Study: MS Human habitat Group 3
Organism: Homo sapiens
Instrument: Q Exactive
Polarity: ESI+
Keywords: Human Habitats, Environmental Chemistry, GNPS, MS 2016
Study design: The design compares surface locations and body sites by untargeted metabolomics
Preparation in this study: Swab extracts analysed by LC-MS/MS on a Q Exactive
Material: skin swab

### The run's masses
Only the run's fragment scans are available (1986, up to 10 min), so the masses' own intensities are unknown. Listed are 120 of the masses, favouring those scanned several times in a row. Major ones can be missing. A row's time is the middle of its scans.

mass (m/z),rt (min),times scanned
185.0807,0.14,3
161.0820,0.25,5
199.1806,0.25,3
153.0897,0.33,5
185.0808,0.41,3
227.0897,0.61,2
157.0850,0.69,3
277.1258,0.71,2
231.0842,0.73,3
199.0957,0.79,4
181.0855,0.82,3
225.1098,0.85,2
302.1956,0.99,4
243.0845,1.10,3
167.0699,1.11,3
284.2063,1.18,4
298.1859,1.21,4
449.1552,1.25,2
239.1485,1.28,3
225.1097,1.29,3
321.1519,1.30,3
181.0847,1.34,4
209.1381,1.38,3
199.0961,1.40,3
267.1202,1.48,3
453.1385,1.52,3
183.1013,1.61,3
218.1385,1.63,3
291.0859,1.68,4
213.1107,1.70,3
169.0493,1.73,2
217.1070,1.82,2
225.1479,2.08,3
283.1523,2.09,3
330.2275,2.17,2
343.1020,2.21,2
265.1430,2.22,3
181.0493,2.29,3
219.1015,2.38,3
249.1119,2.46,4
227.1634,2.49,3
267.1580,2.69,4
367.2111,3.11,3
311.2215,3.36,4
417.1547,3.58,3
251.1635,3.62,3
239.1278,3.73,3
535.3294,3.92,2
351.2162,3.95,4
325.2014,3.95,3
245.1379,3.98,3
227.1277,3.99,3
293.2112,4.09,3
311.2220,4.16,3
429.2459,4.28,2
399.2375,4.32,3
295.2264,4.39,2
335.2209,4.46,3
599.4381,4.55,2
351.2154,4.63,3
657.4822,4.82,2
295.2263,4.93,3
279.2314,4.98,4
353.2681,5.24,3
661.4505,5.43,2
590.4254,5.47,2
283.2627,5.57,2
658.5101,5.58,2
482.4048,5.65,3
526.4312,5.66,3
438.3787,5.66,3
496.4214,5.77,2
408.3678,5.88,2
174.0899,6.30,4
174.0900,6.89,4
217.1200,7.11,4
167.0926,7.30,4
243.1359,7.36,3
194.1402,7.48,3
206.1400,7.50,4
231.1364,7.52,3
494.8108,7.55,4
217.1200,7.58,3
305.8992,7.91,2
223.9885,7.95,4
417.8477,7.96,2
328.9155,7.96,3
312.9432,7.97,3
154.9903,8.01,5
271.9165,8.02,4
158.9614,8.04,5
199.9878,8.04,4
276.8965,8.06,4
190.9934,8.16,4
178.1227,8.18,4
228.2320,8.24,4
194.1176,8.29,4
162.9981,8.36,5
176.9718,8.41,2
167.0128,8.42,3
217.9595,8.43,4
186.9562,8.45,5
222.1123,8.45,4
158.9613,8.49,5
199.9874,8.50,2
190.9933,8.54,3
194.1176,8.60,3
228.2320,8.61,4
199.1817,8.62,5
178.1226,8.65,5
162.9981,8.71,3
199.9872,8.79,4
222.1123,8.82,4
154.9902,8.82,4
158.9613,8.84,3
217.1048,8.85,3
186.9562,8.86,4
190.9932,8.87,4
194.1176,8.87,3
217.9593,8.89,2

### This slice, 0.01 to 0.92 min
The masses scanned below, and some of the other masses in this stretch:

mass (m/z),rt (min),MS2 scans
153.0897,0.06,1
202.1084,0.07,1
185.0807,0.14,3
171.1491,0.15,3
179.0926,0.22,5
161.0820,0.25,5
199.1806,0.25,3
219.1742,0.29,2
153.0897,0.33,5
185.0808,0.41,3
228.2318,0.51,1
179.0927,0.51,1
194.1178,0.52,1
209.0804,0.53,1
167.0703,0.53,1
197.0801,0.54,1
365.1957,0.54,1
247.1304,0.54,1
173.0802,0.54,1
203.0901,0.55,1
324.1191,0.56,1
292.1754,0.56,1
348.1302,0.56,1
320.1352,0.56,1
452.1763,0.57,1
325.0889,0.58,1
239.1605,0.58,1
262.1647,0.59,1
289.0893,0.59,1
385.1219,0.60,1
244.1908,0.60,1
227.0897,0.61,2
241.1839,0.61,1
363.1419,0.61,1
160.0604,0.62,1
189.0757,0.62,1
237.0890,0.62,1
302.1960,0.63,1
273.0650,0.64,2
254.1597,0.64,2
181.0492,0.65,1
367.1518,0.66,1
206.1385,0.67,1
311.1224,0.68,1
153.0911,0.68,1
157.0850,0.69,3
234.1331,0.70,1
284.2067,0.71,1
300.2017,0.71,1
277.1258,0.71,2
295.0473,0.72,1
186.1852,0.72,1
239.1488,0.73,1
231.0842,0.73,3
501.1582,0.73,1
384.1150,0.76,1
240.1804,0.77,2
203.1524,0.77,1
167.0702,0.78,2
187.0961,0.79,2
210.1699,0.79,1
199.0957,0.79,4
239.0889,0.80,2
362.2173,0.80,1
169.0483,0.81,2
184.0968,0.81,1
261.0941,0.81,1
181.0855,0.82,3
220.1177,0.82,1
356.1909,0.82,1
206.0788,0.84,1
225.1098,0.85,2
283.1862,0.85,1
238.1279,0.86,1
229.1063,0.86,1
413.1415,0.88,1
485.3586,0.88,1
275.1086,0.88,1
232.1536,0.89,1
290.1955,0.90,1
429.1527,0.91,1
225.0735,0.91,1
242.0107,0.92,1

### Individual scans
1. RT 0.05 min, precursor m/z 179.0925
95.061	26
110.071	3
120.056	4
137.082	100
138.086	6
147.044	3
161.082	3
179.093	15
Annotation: Ion formula C8H11N4O+; adduct and structure open. Estimated probability 1.00.

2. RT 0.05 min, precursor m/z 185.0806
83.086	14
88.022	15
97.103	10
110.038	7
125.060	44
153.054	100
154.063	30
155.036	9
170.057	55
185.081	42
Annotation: C9H13O4+; most likely C9H12O4 as [M+H]+. No structure assigned. Estimated probability 0.99. Likely class: Phenols.

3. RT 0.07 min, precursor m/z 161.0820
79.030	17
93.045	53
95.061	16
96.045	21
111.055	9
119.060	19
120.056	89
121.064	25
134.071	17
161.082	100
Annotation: Ion formula C8H9N4+; adduct and structure open. Estimated probability 0.97.

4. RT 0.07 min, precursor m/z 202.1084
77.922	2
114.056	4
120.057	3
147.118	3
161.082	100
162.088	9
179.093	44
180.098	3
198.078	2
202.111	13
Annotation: Ion formula C10H12N5+; adduct and structure open. Estimated probability 0.99.

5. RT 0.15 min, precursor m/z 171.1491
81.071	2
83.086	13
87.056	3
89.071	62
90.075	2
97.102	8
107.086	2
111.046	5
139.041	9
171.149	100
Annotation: C9H19N2O+; most likely C9H18N2O as [M+H]+. No structure assigned. Estimated probability 0.91.
Possible structures for C9H18N2O [M+H]+ (probability): 3-Cyclohexyl-1,1-dimethylurea, CN(C)C(=O)NC1CCCCC1 (0.25) | 1-Cyclohexyl-3-ethylurea, CCNC(=O)NC1CCCCC1 (0.05) | something else (0.70)

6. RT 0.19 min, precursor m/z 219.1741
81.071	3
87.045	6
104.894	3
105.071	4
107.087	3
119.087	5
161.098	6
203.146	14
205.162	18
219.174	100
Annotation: Ion formula probably C15H23O+.

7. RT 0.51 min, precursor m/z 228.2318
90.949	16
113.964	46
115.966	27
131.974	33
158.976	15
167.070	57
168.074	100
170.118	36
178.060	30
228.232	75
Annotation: Ion formula probably C14H30NO+. A better scan would help confirm this. Much of the strong signal is not assigned to this ion.

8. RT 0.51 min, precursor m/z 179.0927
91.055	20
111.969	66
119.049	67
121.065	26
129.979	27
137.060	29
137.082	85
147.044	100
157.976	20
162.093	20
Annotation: Ion formula probably C8H11N4O+. A better scan would help confirm this.

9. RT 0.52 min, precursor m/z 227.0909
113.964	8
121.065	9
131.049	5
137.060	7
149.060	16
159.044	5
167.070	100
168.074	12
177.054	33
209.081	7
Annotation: C11H15O5+; most likely C11H14O5 as [M+H]+. No structure assigned. Estimated probability 0.97.

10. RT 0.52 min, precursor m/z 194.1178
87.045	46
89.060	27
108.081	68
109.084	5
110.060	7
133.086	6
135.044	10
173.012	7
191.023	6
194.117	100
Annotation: Ion formula C11H16NO2+; adduct and structure open. A better scan would help confirm this. Estimated probability 0.95.

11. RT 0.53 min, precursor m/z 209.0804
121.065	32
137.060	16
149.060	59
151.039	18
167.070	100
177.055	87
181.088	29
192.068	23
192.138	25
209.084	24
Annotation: Ion formula C11H13O4+; adduct and structure open. Estimated probability 1.00.

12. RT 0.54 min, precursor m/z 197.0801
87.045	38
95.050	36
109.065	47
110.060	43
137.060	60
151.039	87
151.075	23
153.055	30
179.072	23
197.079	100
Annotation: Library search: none. Ranked ion formulas (unconfirmed): C10H13O4+, score 0.81. If right, neutral C10H12O4, [M+H]+. Neutral losses: CH2O2 to 151.075, C2H6O to 151.039, C2H4O2 to 137.060. Fragments with one fitting formula: 109.065 C7H9O+, 95.050 C6H7O+, 87.045 C4H7O2+.

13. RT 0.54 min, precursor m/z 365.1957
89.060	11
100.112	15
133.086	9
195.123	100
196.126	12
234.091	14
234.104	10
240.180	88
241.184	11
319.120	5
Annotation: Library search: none. No confident formula. Fragments with one fitting formula: 100.112 C6H14N+, 89.060 C4H9O2+.

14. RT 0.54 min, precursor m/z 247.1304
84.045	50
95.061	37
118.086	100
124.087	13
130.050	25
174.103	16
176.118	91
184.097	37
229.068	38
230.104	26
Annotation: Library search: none. No confident formula. Neutral losses: NH3 to 230.104. Fragments with one fitting formula: 174.103 C10H12N3+, 130.050 C5H8NO3+, 118.086 C5H12NO2+, 95.061 C5H7N2+, 84.045 C4H6NO+.

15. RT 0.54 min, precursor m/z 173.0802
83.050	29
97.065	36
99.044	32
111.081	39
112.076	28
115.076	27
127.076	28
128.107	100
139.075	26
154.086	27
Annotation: Ion formula probably C8H13O4+. A better scan would help confirm this. Estimated probability 0.82.

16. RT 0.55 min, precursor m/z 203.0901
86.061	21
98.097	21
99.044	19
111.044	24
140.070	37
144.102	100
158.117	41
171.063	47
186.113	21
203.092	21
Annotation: Ion formula probably C9H15O5+. A better scan would help confirm this. Much of the strong signal is not assigned to this ion.

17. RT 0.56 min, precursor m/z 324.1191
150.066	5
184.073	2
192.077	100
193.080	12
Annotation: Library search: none. Ranked ion formulas (unconfirmed): C14H18N3O6+, score 0.74. If right, neutral C14H17N3O6, [M+H]+. Neutral losses: C5H8O4 to 192.077.

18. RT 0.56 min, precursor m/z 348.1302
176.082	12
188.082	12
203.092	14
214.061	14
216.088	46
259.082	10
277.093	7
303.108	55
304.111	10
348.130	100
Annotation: Kinetin Riboside, OCC1OC(n2cnc3c(NCc4ccco4)ncnc32)C(O)C1O or a close isomer (C15H17N5O5, [M+H]+). Estimated probability 0.92.
Possible structures for C15H17N5O5 [M+H]+ (probability): Kinetin Riboside, OCC1OC(n2cnc3c(NCc4ccco4)ncnc32)C(O)C1O (0.49) | CC#Cc1nc(N)c2c(C(N)=O)cn(C3OC(CO)C(O)C3O)c2n1 (0.06) | something else (0.45)

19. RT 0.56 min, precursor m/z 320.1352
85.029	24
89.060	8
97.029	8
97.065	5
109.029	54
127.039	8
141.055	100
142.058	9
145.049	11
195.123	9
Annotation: C13H22NO8+; most likely C13H18O8 as [M+NH4]+. No structure assigned. Estimated probability 0.97. Likely class: Organooxygen compounds.
Possible structures for C13H18O8 [M+NH4]+ (probability): Methoxybenzenediol + O-Hex, COc1cc(O)ccc1OC1OC(CO)C(O)C(O)C1O (0.26) | COc1cc(O)cc(OC2OC(CO)C(O)C(O)C2O)c1 (0.13) | Tachioside, COc1cc(OC2OC(CO)C(O)C(O)C2O)ccc1O (0.12) | COc1ccc(O)c(OC2OC(CO)C(O)C(O)C2O)c1 (0.07) | COc1c(O)cccc1OC1OC(CO)C(O)C(O)C1O (0.06) | something else (0.36)

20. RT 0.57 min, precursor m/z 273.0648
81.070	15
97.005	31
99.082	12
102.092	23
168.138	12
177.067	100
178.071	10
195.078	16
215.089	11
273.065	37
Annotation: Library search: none. No confident formula. Fragments with one fitting formula: 102.092 C5H12NO+, 81.070 C6H9+.

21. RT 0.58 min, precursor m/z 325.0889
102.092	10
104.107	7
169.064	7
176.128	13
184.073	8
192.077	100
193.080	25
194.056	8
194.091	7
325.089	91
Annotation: Ion formula probably C13H18NaO8+. A better scan would help confirm this. Estimated probability 0.84.

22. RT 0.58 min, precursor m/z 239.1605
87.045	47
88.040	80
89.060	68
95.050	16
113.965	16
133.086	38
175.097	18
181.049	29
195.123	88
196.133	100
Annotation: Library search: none. No confident formula. Fragments with one fitting formula: 89.060 C4H9O2+, 87.045 C4H7O2+.

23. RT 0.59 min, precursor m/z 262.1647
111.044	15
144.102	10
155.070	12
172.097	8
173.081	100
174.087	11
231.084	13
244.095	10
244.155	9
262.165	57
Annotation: Ion formula probably C12H24NO5+. Estimated probability 0.82.

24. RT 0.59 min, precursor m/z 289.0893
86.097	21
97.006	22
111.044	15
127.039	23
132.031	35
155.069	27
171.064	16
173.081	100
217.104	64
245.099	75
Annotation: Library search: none. No confident formula. Neutral losses: CO2 to 245.099. Fragments with one fitting formula: 111.044 C6H7O2+, 86.097 C5H12N+.

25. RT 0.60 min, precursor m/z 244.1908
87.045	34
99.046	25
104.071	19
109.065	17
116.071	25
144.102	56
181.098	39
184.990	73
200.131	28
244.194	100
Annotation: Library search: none. No confident formula. Fragments with one fitting formula: 144.102 C7H14NO2+, 116.071 C5H10NO2+, 104.071 C4H10NO2+, 87.045 C4H7O2+.

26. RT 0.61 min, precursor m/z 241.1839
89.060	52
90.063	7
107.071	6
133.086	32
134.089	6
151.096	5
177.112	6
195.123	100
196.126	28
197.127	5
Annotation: Likely 3,6,9,12-Tetraoxatetradecan-1-ol, CCOCCOCCOCCOCCO (C10H22O5, [M+NH4]+). Estimated probability 0.71. Likely class: Organooxygen compounds. The selected precursor is its M+1 isotope peak.

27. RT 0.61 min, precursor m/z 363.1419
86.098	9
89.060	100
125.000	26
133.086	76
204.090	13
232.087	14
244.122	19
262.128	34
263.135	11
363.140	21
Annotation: [M+H]+ of C12H27O10P; a weak lead is hexaethylene glycol monophosphate, O=P(O)(O)OCCOCCOCCOCCOCCOCCO or something close to it. Estimated probability 0.50. Likely class: Organic phosphoric acids and derivatives. A better scan would help confirm this.
Possible structures for C12H27O10P [M+H]+ (probability): hexaethylene glycol monophosphate, O=P(O)(O)OCCOCCOCCOCCOCCOCCO (0.33) | bis[2-[2-(2-hydroxyethoxy)ethoxy]ethyl] hydrogen phosphate, O=P(O)(OCCOCCOCCO)OCCOCCOCCO (0.03) | something else (0.64)

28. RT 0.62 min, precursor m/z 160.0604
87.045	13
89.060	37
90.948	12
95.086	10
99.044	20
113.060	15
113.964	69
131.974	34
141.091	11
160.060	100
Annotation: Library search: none. No confident formula. Fragments with one fitting formula: 113.060 C6H9O2+, 99.044 C5H7O2+, 89.060 C4H9O2+, 87.045 C4H7O2+.

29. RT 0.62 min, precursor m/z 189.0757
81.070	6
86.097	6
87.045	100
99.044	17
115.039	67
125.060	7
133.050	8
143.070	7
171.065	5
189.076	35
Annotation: Ion formula C8H13O5+; adduct and structure open. Estimated probability 0.99.

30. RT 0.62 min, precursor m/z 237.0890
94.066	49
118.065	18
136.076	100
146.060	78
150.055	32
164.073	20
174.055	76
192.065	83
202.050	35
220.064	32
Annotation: Reads as calcium adduct ion (CaC7H19NO5+). Estimated probability 0.56.

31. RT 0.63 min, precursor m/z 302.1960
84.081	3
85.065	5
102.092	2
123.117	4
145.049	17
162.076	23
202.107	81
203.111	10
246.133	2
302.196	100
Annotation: Likely CC1(C)CC(O)CC(C)(C)N1CCOC(=O)CCC(=O)O (C15H27NO5, [M+H]+). Estimated probability 0.73.
Possible structures for C15H27NO5 [M+H]+ (probability): CC1(C)CC(O)CC(C)(C)N1CCOC(=O)CCC(=O)O (0.73) | something else (0.27)

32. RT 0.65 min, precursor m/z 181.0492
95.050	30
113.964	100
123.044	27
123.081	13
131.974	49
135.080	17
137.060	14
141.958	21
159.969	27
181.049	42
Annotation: Ion formula probably C9H9O4+. This spectrum alone may not be enough to confirm it. Much of the strong signal is not assigned to this ion.

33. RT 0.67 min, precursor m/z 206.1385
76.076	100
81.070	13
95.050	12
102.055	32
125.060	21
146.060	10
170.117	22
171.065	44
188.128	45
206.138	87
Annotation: Likely Dexpanthenol, CC(C)(CO)C(O)C(=O)NCCCO (C9H19NO4, [M+H]+). Estimated probability 0.78.
Possible structures for C9H19NO4 [M+H]+ (probability): Dexpanthenol, CC(C)(CO)C(O)C(=O)NCCCO (0.78) | something else (0.22)

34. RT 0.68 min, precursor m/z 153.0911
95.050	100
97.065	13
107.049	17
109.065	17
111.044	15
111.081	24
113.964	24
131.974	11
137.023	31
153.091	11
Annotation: C9H13O2+; most likely C9H12O2 as [M+H]+. No structure assigned. Estimated probability 0.70.

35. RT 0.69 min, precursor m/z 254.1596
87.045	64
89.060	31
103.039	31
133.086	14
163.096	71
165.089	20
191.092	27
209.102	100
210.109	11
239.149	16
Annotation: C10H24NO6+; most likely C10H20O6 as [M+NH4]+. No structure assigned. Estimated probability 0.78.

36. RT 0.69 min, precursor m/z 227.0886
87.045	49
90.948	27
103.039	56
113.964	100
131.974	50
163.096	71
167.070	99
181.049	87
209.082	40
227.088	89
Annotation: Ion formula C9H16NaO5+; adduct and structure open. Another ion of the same compound would help confirm this.

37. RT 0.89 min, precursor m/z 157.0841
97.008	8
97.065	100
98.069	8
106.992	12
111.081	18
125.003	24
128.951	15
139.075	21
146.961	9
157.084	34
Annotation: Ion formula probably C6H14NaO3+. This spectrum alone may not be enough to confirm it. Estimated probability 0.71.

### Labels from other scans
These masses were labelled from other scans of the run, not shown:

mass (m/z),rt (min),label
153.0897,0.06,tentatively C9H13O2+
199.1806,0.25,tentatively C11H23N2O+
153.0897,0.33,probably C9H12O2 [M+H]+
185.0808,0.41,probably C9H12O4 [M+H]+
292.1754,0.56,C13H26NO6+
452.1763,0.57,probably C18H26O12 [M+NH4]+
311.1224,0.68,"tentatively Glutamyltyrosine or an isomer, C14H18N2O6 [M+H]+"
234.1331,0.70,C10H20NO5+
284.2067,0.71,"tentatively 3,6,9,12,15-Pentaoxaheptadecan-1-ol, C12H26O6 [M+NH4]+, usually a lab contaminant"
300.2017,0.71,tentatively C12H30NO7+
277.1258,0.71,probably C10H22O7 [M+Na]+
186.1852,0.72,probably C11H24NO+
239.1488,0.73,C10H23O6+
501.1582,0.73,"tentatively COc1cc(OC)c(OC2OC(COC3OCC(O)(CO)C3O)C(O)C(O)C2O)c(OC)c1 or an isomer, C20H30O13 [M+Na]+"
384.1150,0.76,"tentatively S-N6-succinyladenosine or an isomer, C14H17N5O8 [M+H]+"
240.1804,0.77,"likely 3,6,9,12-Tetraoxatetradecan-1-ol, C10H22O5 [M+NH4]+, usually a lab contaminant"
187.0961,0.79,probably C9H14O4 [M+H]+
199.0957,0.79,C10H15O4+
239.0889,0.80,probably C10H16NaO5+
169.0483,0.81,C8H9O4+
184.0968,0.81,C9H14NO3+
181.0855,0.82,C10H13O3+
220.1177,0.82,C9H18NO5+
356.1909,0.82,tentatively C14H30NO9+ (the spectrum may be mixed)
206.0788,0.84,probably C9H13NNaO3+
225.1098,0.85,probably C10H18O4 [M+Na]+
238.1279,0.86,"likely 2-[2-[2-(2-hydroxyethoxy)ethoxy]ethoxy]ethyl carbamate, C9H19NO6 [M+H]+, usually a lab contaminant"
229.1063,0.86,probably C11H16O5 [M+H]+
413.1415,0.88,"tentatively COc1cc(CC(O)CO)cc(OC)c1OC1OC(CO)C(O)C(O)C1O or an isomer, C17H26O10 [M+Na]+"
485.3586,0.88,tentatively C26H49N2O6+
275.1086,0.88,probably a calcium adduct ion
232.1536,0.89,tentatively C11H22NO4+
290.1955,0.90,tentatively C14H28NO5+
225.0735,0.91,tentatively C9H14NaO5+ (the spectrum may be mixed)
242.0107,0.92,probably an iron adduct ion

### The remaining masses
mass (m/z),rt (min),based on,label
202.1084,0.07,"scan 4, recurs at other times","C10H12N5+ (perhaps background, or a peak's tail)"
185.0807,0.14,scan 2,probably C9H12O4 [M+H]+
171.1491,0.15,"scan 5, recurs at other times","probably C9H18N2O [M+H]+ (perhaps background, or a peak's tail)"
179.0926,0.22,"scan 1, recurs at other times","C8H11N4O+ (perhaps background, or a peak's tail)"
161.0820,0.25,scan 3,C8H9N4+
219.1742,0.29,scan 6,tentatively C15H23O+
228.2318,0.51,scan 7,tentatively C14H30NO+ (the spectrum may be mixed)
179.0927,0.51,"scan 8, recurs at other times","tentatively C8H11N4O+ (perhaps background, or a peak's tail)"
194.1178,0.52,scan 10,probably C11H16NO2+
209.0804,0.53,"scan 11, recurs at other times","C11H13O4+ (perhaps background, or a peak's tail)"
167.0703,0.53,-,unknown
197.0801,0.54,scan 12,unknown
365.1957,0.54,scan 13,unknown
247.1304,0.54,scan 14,unknown
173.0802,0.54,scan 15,tentatively C8H13O4+
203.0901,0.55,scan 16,tentatively C9H15O5+ (the spectrum may be mixed)
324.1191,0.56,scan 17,unknown
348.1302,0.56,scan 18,"Kinetin Riboside or an isomer, C15H17N5O5 [M+H]+"
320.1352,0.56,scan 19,probably C13H18O8 [M+NH4]+
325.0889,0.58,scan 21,tentatively C13H18NaO8+
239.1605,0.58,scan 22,unknown
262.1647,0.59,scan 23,tentatively C12H24NO5+
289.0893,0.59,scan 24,unknown
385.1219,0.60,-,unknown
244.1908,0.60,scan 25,unknown
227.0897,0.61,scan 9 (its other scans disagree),probably C11H14O5 [M+H]+
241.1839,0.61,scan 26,perhaps an isotope peak of C10H26NO5+
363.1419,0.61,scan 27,"tentatively hexaethylene glycol monophosphate or an isomer, C12H27O10P [M+H]+, usually a lab contaminant"
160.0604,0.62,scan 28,unknown
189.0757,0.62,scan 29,C8H13O5+
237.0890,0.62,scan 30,probably a calcium adduct ion
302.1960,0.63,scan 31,"likely CC1(C)CC(O)CC(C)(C)N1CCOC(=O)CCC(=O)O, C15H27NO5 [M+H]+, usually a lab contaminant"
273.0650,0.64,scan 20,unknown
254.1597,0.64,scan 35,probably C10H20O6 [M+NH4]+
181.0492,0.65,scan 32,tentatively C9H9O4+ (the spectrum may be mixed)
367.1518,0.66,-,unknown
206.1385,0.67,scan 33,"likely Dexpanthenol, C9H19NO4 [M+H]+"
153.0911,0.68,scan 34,probably C9H12O2 [M+H]+
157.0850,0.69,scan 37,tentatively C6H14NaO3+
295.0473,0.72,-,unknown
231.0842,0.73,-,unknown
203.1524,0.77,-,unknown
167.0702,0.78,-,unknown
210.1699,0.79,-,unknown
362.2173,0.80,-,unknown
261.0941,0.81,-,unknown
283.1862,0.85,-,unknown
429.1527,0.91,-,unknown